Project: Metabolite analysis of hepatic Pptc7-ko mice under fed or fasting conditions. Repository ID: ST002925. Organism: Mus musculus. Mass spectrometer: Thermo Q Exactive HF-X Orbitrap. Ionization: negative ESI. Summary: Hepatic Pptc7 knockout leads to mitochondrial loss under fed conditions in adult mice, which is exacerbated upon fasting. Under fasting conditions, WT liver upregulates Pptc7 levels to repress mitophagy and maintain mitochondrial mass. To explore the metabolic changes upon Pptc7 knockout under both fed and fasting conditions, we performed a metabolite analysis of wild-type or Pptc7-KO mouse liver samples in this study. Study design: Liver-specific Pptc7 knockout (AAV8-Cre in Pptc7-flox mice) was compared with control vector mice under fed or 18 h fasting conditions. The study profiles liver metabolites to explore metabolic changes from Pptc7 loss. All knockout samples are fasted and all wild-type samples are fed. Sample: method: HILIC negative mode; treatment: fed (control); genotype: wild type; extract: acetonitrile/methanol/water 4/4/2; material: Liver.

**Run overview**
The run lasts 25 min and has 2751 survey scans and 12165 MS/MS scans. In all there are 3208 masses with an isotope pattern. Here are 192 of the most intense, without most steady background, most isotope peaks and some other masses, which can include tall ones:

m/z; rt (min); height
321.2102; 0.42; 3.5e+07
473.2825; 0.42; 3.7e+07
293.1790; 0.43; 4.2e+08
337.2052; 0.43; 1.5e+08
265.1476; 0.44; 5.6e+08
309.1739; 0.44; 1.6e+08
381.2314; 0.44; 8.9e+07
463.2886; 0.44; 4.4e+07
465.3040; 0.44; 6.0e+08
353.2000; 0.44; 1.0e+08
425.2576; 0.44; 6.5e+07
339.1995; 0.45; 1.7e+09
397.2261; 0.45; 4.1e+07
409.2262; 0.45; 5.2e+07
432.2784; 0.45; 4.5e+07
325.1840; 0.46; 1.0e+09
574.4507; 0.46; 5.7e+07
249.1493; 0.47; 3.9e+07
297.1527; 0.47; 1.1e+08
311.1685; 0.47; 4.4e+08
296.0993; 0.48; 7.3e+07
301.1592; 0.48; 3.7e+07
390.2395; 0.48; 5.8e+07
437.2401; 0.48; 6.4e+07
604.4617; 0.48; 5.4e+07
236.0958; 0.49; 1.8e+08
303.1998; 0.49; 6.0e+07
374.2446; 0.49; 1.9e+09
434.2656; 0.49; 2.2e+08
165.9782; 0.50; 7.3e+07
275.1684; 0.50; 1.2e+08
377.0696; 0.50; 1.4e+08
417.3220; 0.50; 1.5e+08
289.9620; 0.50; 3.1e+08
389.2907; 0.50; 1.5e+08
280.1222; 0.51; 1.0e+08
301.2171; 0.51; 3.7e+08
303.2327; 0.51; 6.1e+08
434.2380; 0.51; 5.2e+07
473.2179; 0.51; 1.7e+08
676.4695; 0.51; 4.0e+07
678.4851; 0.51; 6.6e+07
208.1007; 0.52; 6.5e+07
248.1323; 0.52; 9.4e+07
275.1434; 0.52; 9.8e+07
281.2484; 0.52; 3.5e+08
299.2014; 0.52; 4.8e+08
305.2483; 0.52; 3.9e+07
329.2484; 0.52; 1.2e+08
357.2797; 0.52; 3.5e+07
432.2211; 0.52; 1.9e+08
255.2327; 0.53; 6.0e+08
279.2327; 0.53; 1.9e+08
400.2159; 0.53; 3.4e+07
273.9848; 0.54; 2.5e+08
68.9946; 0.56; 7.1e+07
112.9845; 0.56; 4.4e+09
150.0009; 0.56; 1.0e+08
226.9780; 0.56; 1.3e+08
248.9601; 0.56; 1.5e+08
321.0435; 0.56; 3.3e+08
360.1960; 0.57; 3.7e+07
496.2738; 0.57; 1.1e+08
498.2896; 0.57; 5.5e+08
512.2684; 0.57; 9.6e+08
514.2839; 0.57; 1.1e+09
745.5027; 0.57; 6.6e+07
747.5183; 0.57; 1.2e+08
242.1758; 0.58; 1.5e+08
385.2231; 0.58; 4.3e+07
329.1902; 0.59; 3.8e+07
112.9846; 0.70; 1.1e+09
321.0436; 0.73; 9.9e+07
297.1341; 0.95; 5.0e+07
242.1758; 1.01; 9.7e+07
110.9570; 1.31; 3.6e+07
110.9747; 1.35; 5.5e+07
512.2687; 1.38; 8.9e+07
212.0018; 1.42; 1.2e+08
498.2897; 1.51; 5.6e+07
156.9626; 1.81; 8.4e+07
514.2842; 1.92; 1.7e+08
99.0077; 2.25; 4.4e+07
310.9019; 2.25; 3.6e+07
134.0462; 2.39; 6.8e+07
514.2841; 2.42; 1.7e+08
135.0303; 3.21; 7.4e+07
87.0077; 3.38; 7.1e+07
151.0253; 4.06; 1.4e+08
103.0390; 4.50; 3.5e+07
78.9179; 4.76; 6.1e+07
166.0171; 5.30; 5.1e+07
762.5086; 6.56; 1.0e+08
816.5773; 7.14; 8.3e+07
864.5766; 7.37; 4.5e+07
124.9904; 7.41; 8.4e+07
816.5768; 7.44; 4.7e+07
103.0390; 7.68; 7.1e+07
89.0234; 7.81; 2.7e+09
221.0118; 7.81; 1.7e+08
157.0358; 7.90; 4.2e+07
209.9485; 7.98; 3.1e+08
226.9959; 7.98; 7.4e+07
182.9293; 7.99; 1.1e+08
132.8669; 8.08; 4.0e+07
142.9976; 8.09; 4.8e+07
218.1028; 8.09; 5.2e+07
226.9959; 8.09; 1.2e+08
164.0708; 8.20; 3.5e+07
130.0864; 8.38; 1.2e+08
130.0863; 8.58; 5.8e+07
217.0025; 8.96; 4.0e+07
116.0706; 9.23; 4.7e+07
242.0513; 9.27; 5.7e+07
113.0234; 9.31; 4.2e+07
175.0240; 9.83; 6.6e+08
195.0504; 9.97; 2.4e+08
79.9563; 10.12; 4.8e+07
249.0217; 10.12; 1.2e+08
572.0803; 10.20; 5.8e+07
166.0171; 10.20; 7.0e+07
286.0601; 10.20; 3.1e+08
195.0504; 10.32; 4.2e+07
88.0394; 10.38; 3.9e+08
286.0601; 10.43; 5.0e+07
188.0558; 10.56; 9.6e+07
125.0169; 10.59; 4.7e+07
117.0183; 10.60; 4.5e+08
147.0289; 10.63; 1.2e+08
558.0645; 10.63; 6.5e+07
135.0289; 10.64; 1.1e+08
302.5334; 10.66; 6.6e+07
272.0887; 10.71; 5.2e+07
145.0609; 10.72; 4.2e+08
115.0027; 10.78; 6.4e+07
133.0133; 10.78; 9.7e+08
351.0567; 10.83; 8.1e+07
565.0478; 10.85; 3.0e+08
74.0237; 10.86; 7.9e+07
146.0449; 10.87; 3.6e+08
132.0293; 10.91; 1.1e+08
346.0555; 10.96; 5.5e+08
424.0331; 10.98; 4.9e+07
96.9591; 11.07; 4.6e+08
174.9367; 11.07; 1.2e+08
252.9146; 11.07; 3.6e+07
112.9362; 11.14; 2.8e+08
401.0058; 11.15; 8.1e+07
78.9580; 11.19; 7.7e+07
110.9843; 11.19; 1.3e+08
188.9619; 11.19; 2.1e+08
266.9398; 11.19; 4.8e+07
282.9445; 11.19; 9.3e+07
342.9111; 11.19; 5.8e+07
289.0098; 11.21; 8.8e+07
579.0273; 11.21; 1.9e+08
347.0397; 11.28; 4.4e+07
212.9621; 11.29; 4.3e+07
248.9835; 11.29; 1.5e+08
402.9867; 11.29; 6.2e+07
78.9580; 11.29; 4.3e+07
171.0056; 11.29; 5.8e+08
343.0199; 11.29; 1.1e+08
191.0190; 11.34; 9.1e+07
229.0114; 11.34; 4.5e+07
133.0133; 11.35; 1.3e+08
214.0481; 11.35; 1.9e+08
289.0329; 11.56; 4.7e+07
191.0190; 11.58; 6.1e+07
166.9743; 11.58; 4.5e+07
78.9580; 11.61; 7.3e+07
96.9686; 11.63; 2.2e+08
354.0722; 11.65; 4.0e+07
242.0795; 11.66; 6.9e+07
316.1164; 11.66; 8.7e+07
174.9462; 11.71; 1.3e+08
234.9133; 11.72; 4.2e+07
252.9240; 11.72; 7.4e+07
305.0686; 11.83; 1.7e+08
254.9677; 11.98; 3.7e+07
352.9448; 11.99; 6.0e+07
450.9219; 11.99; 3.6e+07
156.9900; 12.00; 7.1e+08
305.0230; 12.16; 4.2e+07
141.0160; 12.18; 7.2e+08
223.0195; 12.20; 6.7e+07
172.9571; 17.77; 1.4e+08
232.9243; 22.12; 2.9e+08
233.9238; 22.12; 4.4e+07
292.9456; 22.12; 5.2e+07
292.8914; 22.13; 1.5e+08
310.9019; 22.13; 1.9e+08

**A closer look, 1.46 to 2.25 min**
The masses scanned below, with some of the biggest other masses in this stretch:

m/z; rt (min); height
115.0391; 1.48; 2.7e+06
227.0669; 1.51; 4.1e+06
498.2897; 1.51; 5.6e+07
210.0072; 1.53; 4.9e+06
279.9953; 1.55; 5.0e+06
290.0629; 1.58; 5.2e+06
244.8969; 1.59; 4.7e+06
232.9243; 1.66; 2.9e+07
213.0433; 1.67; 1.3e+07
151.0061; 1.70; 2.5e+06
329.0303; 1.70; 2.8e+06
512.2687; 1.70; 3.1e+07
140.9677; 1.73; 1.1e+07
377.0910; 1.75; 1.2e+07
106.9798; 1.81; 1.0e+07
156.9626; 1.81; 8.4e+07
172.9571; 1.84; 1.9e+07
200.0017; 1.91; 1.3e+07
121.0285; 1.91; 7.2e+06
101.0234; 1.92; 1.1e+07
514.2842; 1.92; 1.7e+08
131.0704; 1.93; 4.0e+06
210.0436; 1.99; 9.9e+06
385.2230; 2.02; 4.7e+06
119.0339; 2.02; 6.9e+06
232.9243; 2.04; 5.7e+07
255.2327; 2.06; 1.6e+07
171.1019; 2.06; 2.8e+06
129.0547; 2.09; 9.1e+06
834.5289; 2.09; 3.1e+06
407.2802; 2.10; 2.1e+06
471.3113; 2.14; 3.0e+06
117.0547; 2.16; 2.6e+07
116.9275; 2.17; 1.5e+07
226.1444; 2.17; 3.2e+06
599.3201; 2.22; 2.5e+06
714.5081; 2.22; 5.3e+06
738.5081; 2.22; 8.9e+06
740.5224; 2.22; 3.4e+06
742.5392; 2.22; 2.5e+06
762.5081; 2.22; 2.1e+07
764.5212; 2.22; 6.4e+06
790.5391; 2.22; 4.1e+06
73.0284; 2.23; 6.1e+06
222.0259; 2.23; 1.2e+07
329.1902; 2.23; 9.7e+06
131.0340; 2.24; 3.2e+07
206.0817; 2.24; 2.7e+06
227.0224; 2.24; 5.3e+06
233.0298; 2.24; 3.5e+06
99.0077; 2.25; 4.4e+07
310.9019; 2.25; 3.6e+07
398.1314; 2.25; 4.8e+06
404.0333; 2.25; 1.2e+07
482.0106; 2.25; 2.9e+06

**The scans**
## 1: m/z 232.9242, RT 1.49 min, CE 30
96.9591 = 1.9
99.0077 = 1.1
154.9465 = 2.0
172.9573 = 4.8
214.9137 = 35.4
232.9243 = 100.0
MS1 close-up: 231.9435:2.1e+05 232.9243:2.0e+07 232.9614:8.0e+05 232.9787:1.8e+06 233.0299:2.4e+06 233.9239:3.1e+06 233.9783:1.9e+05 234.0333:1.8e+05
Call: Reads as inorganic or metal-containing ion. Confidence 0.80.

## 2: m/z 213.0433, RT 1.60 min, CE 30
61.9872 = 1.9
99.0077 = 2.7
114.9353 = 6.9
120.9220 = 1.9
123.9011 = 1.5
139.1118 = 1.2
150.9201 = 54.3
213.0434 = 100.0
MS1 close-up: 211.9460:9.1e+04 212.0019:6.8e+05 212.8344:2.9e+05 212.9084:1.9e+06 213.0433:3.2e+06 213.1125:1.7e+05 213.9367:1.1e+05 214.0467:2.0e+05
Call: Reads as inorganic or metal-containing ion. Confidence 0.65.

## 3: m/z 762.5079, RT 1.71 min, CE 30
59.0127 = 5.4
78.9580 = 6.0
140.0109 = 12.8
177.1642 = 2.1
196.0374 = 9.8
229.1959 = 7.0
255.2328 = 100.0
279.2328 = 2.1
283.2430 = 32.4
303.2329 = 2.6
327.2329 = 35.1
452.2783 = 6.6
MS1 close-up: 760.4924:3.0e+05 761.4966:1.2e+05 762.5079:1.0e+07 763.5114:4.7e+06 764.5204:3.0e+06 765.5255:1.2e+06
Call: phosphatidylethanolamine; PE 16:0_22:6; C43H74NO8P; [M-H]-.
Fragment ions:
  452.2783: C28H38NO4-
  229.1959: C17H25-
  196.0374: C5H11NO5P-
  140.0109: C2H7NO4P-
  78.9580: O3P-
  59.0127: C2H3O2-

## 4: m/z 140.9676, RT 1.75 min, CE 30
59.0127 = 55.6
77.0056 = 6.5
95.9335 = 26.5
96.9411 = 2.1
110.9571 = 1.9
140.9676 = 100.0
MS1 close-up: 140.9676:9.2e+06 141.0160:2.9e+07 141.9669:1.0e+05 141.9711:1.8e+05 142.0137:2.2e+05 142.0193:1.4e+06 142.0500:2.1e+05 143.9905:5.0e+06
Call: Composition C2H5O3S2-; not identified further. Confidence 0.91.
Fragment ions:
  140.9676: C2H5O3S2- precursor
  77.0056: C2H5OS- (loss of O2S)
  59.0127: C2H3O2- (loss of H2OS2)

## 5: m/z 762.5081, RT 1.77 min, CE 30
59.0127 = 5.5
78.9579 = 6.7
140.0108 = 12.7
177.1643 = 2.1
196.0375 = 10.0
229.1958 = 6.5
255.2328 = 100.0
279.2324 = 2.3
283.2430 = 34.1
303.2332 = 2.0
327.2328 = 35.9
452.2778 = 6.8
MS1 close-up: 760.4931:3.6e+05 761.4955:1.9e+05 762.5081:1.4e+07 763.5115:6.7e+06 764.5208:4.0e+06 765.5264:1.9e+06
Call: The fragments point to phosphatidylethanolamine: PE 16:0_22:6, C43H74NO8P, [M-H]-.
Fragment ions:
  327.2328: C22H31O2-
  283.2430: C21H31-
  255.2328: C16H31O2-
  229.1958: C17H25-
  196.0375: C5H11NO5P-
  140.0108: C2H7NO4P-
  78.9579: O3P-
  59.0127: C2H3O2-

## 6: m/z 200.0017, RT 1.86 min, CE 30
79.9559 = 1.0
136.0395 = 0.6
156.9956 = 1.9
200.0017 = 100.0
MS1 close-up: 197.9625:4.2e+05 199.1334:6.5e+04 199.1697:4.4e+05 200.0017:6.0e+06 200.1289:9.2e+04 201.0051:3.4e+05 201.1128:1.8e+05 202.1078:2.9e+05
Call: C7H6NO4S-; most likely C7H7NO4S as [M-H]-. No structure assigned. Confidence 1.00. Likely class: Benzene and substituted derivatives.
Fragment ions:
  200.0017: C7H6NO4S- precursor
  156.9956: C6H5O3S- (loss of HNCO)
  136.0395: C7H6NO2- (loss of O2S)
Possible structures for C7H7NO4S [M-H]- (probability):
  0.12 2-carbamoylbenzenesulfonic acid, NC(=O)c1ccccc1S(=O)(=O)O
  0.11 3-carbamoylbenzene-1-sulfonic acid, NC(=O)c1cccc(S(=O)(=O)O)c1
  0.04 4-carbamoylbenzenesulfonic acid, NC(=O)c1ccc(S(=O)(=O)O)cc1
  0.73 something else

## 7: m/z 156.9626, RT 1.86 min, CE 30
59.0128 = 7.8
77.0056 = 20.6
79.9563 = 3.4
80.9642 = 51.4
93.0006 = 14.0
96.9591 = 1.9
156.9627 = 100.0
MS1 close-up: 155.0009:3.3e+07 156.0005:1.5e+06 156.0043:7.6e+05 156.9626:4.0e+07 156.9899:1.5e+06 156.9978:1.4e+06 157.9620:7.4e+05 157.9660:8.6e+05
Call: Tentatively 1-hydroxy-2-sulfosulfanylethane, O=S(=O)(O)SCCO (C2H6O4S2, [M-H]-). Confidence 0.68. Likely class: Organic sulfuric acids and derivatives.
Fragment ions:
  156.9627: C2H5O4S2- precursor
  93.0006: C2H5O2S- (loss of O2S)
  80.9642: HO3S- (loss of C2H4OS)
  77.0056: C2H5OS- (loss of SO3)
  59.0128: C2H3O2- (loss of H2O2S2)
Possible structures for C2H6O4S2 [M-H]- (probability):
  0.68 1-hydroxy-2-sulfosulfanylethane, O=S(=O)(O)SCCO
  0.06 sulfosulfanyloxyethane, CCOSS(=O)(=O)O
  0.26 something else

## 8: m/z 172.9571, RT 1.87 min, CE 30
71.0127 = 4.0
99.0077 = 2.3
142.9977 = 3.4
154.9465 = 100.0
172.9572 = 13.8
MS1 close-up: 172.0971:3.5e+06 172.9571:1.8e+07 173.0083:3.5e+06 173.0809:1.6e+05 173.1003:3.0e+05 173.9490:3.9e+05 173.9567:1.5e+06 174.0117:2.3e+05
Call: Reads as inorganic or metal-containing ion. Confidence 0.80.

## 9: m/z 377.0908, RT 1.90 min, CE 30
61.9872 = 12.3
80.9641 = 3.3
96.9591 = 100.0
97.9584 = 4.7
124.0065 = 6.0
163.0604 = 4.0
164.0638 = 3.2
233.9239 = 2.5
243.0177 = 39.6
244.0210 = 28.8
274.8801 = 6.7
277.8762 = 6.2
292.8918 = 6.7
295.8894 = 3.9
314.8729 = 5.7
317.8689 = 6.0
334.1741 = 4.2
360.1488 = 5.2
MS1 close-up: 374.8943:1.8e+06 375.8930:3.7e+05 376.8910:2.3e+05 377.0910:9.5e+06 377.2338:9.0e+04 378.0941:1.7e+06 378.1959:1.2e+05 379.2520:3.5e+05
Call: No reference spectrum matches. Formula candidates: C15H21O9S-, score 0.33.

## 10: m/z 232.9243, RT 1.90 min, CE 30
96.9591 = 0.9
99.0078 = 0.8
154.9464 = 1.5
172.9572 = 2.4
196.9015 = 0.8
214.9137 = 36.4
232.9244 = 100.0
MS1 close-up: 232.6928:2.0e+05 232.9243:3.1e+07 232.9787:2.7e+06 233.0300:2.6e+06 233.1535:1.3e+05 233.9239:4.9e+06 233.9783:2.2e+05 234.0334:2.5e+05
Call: Reads as inorganic or metal-containing ion. Confidence 0.80.

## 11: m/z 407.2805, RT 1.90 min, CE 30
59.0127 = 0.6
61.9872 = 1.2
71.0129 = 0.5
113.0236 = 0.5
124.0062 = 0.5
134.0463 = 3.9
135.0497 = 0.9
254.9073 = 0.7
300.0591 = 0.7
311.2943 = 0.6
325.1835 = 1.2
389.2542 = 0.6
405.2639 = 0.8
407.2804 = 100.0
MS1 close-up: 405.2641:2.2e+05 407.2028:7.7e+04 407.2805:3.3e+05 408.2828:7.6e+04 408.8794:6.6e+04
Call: Composition C24H39O5-; not identified further. A better scan would help confirm this.

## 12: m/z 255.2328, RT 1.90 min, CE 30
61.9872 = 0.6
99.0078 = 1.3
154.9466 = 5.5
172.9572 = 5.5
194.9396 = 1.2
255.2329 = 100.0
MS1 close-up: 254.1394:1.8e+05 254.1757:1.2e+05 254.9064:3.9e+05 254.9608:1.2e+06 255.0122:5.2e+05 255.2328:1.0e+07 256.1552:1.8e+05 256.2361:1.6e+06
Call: Ion formula probably C16H31O2-.

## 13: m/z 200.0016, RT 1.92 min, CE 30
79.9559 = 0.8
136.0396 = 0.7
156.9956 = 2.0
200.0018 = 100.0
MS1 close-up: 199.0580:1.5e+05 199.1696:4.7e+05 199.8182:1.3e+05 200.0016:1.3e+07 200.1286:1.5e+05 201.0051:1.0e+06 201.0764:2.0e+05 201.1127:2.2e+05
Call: C7H6NO4S-; most likely C7H7NO4S as [M-H]-. No structure assigned. Confidence 1.00. Likely class: Benzene and substituted derivatives.
Fragment ions:
  200.0018: C7H6NO4S- precursor
  156.9956: C6H5O3S- (loss of HNCO)
  136.0396: C7H6NO2- (loss of O2S)
Possible structures for C7H7NO4S [M-H]- (probability):
  0.12 2-carbamoylbenzenesulfonic acid, NC(=O)c1ccccc1S(=O)(=O)O
  0.11 3-carbamoylbenzene-1-sulfonic acid, NC(=O)c1cccc(S(=O)(=O)O)c1
  0.04 4-carbamoylbenzenesulfonic acid, NC(=O)c1ccc(S(=O)(=O)O)cc1
  0.73 something else

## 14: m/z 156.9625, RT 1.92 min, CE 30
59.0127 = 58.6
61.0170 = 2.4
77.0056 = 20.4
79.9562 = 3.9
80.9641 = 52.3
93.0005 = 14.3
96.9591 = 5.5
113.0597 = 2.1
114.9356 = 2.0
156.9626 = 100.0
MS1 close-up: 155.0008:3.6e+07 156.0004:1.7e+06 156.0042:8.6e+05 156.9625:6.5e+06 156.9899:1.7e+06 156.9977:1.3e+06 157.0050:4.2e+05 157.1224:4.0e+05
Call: Tentatively 1-hydroxy-2-sulfosulfanylethane, O=S(=O)(O)SCCO (C2H6O4S2, [M-H]-). Confidence 0.67. Likely class: Organic sulfuric acids and derivatives.
Fragment ions:
  156.9626: C2H5O4S2- precursor
  96.9591: HO4S- (loss of C2H4S)
  93.0005: C2H5O2S- (loss of O2S)
  80.9641: HO3S- (loss of C2H4OS)
  77.0056: C2H5OS- (loss of SO3)
  59.0127: C2H3O2- (loss of H2O2S2)
Possible structures for C2H6O4S2 [M-H]- (probability):
  0.67 1-hydroxy-2-sulfosulfanylethane, O=S(=O)(O)SCCO
  0.06 sulfosulfanyloxyethane, CCOSS(=O)(=O)O
  0.27 something else

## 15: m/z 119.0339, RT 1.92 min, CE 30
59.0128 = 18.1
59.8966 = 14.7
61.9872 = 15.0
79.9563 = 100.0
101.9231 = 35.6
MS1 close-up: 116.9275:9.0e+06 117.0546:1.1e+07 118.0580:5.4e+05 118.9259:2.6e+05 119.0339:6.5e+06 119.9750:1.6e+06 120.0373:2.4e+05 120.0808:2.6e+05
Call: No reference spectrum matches. Formula: undetermined. Precursor loses C2H4O2 to 59.0128.

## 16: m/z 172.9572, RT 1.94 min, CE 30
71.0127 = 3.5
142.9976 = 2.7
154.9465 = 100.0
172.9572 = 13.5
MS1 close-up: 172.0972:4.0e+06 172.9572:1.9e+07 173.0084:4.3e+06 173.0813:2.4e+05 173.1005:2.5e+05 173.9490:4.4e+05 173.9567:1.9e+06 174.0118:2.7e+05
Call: Reads as inorganic or metal-containing ion. Confidence 0.80.

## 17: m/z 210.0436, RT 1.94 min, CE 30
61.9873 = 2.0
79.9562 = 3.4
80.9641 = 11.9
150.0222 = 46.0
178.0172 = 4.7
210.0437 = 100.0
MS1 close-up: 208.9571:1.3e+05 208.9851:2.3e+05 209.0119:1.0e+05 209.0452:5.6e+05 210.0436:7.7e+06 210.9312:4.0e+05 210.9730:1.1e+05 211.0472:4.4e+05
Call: Composition C6H12NO5S-; not identified further. Confidence 1.00. Likely class: Carboxylic acids and derivatives.
Fragment ions:
  210.0437: C6H12NO5S- precursor
  178.0172: C5H8NO4S- (loss of CH4O)
  150.0222: C4H8NO3S- (loss of C2H4O2)
  80.9641: HO3S-

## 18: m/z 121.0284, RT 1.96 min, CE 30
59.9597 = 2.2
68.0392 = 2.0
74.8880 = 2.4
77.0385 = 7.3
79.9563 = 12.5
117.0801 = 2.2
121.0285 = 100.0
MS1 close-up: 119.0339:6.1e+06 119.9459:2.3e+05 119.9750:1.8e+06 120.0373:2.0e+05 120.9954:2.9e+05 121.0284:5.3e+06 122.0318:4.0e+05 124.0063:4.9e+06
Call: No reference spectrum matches. Formula: undetermined. Precursor loses CO2 to 77.0385.

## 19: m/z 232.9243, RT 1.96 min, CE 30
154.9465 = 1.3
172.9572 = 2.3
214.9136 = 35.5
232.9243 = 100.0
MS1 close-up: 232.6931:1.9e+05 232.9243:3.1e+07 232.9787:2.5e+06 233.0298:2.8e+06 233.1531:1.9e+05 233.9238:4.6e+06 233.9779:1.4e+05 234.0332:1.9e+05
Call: Reads as inorganic or metal-containing ion. Confidence 0.80.

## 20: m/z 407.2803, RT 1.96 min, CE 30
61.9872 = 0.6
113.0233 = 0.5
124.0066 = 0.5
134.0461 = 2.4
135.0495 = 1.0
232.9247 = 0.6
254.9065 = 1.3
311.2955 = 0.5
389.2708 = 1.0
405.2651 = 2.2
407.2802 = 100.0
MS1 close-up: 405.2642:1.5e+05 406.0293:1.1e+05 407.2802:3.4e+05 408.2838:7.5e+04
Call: Composition C24H39O5-; not identified further. A better scan would help confirm this.

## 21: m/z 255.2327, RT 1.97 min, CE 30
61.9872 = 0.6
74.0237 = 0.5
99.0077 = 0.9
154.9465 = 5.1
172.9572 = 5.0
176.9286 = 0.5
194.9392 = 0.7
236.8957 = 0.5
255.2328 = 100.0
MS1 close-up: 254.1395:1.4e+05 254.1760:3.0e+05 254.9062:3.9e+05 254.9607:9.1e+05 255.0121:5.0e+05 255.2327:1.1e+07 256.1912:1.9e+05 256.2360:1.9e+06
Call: Ion formula probably C16H31O2-.

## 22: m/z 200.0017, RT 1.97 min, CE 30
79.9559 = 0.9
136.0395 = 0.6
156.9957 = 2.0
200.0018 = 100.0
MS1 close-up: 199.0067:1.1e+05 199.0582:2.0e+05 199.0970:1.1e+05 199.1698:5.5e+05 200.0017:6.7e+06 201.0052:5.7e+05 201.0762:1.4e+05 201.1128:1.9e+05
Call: C7H6NO4S-; most likely C7H7NO4S as [M-H]-. No structure assigned. Confidence 1.00.
Fragment ions:
  200.0018: C7H6NO4S- precursor
  156.9957: C6H5O3S- (loss of HNCO)
  136.0395: C7H6NO2- (loss of O2S)
Possible structures for C7H7NO4S [M-H]- (probability):
  0.12 2-carbamoylbenzenesulfonic acid, NC(=O)c1ccccc1S(=O)(=O)O
  0.11 3-carbamoylbenzene-1-sulfonic acid, NC(=O)c1cccc(S(=O)(=O)O)c1
  0.04 4-carbamoylbenzenesulfonic acid, NC(=O)c1ccc(S(=O)(=O)O)cc1
  0.73 something else

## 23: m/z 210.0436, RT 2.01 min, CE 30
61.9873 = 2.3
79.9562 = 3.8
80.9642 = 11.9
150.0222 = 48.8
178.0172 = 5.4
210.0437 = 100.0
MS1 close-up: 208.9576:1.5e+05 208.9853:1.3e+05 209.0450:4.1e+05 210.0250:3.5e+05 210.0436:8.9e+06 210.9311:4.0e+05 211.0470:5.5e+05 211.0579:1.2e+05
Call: Composition C6H12NO5S-; not identified further. Confidence 1.00.
Fragment ions:
  210.0437: C6H12NO5S- precursor
  178.0172: C5H8NO4S- (loss of CH4O)
  150.0222: C4H8NO3S- (loss of C2H4O2)
  80.9642: HO3S-

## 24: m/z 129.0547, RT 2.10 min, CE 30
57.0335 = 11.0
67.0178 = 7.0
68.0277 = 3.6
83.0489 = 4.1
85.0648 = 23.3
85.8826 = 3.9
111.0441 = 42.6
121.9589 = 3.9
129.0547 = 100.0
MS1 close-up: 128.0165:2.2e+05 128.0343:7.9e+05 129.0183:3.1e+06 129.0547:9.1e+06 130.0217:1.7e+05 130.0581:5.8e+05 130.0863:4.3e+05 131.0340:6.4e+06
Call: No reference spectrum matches. Formula: undetermined. Precursor loses H2O to 111.0441, CO2 to 85.0648.

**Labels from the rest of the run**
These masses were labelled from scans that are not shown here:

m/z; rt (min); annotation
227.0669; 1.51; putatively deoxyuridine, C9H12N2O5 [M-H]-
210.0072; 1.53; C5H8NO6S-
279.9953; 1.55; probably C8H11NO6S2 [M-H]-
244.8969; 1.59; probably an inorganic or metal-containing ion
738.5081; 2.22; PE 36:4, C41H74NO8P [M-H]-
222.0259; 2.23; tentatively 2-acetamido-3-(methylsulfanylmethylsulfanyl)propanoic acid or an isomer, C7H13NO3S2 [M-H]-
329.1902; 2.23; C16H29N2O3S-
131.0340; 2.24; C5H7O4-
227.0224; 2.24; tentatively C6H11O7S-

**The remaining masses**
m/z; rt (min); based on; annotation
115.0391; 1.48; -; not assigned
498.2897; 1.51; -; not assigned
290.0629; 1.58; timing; probably [M+NO3]- of the molecule that gives 227.0669 (putatively deoxyuridine)
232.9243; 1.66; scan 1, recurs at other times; probably an inorganic or metal-containing ion (perhaps background, or a peak's tail)
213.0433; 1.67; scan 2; probably an inorganic or metal-containing ion
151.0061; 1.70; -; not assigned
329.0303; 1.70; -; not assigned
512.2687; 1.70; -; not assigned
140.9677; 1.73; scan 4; C2H5O3S2-
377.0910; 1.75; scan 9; not assigned
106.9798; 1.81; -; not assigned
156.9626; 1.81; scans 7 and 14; tentatively 1-hydroxy-2-sulfosulfanylethane, C2H6O4S2 [M-H]-
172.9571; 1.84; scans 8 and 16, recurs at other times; probably an inorganic or metal-containing ion (perhaps background, or a peak's tail)
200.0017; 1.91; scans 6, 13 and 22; probably C7H7NO4S [M-H]-
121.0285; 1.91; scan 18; not assigned
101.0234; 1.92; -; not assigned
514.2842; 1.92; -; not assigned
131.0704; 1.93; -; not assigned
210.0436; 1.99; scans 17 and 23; C6H12NO5S-
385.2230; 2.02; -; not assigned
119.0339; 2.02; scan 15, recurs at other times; not assigned (perhaps background, or a peak's tail)
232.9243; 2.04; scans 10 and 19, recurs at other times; probably an inorganic or metal-containing ion (perhaps background, or a peak's tail)
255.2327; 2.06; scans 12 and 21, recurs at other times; tentatively C16H31O2- (perhaps background, or a peak's tail)
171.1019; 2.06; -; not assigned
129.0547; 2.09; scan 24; not assigned
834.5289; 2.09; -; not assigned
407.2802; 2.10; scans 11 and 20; probably C24H39O5-
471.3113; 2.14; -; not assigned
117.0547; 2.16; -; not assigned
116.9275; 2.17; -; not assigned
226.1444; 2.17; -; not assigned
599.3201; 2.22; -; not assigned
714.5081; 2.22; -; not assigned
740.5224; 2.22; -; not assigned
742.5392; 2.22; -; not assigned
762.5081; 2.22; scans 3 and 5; PE 16:0_22:6, C43H74NO8P [M-H]-
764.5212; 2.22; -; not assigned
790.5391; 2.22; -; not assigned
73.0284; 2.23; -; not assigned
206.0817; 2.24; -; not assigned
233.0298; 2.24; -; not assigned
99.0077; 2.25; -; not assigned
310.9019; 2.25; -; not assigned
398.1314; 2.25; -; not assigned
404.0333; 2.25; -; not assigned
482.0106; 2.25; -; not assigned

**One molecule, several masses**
- At 1.51 min, 2 masses probably come from one molecule, putatively deoxyuridine (C9H12N2O5): 227.0669 [M-H]- and 290.0629 [M+NO3]-.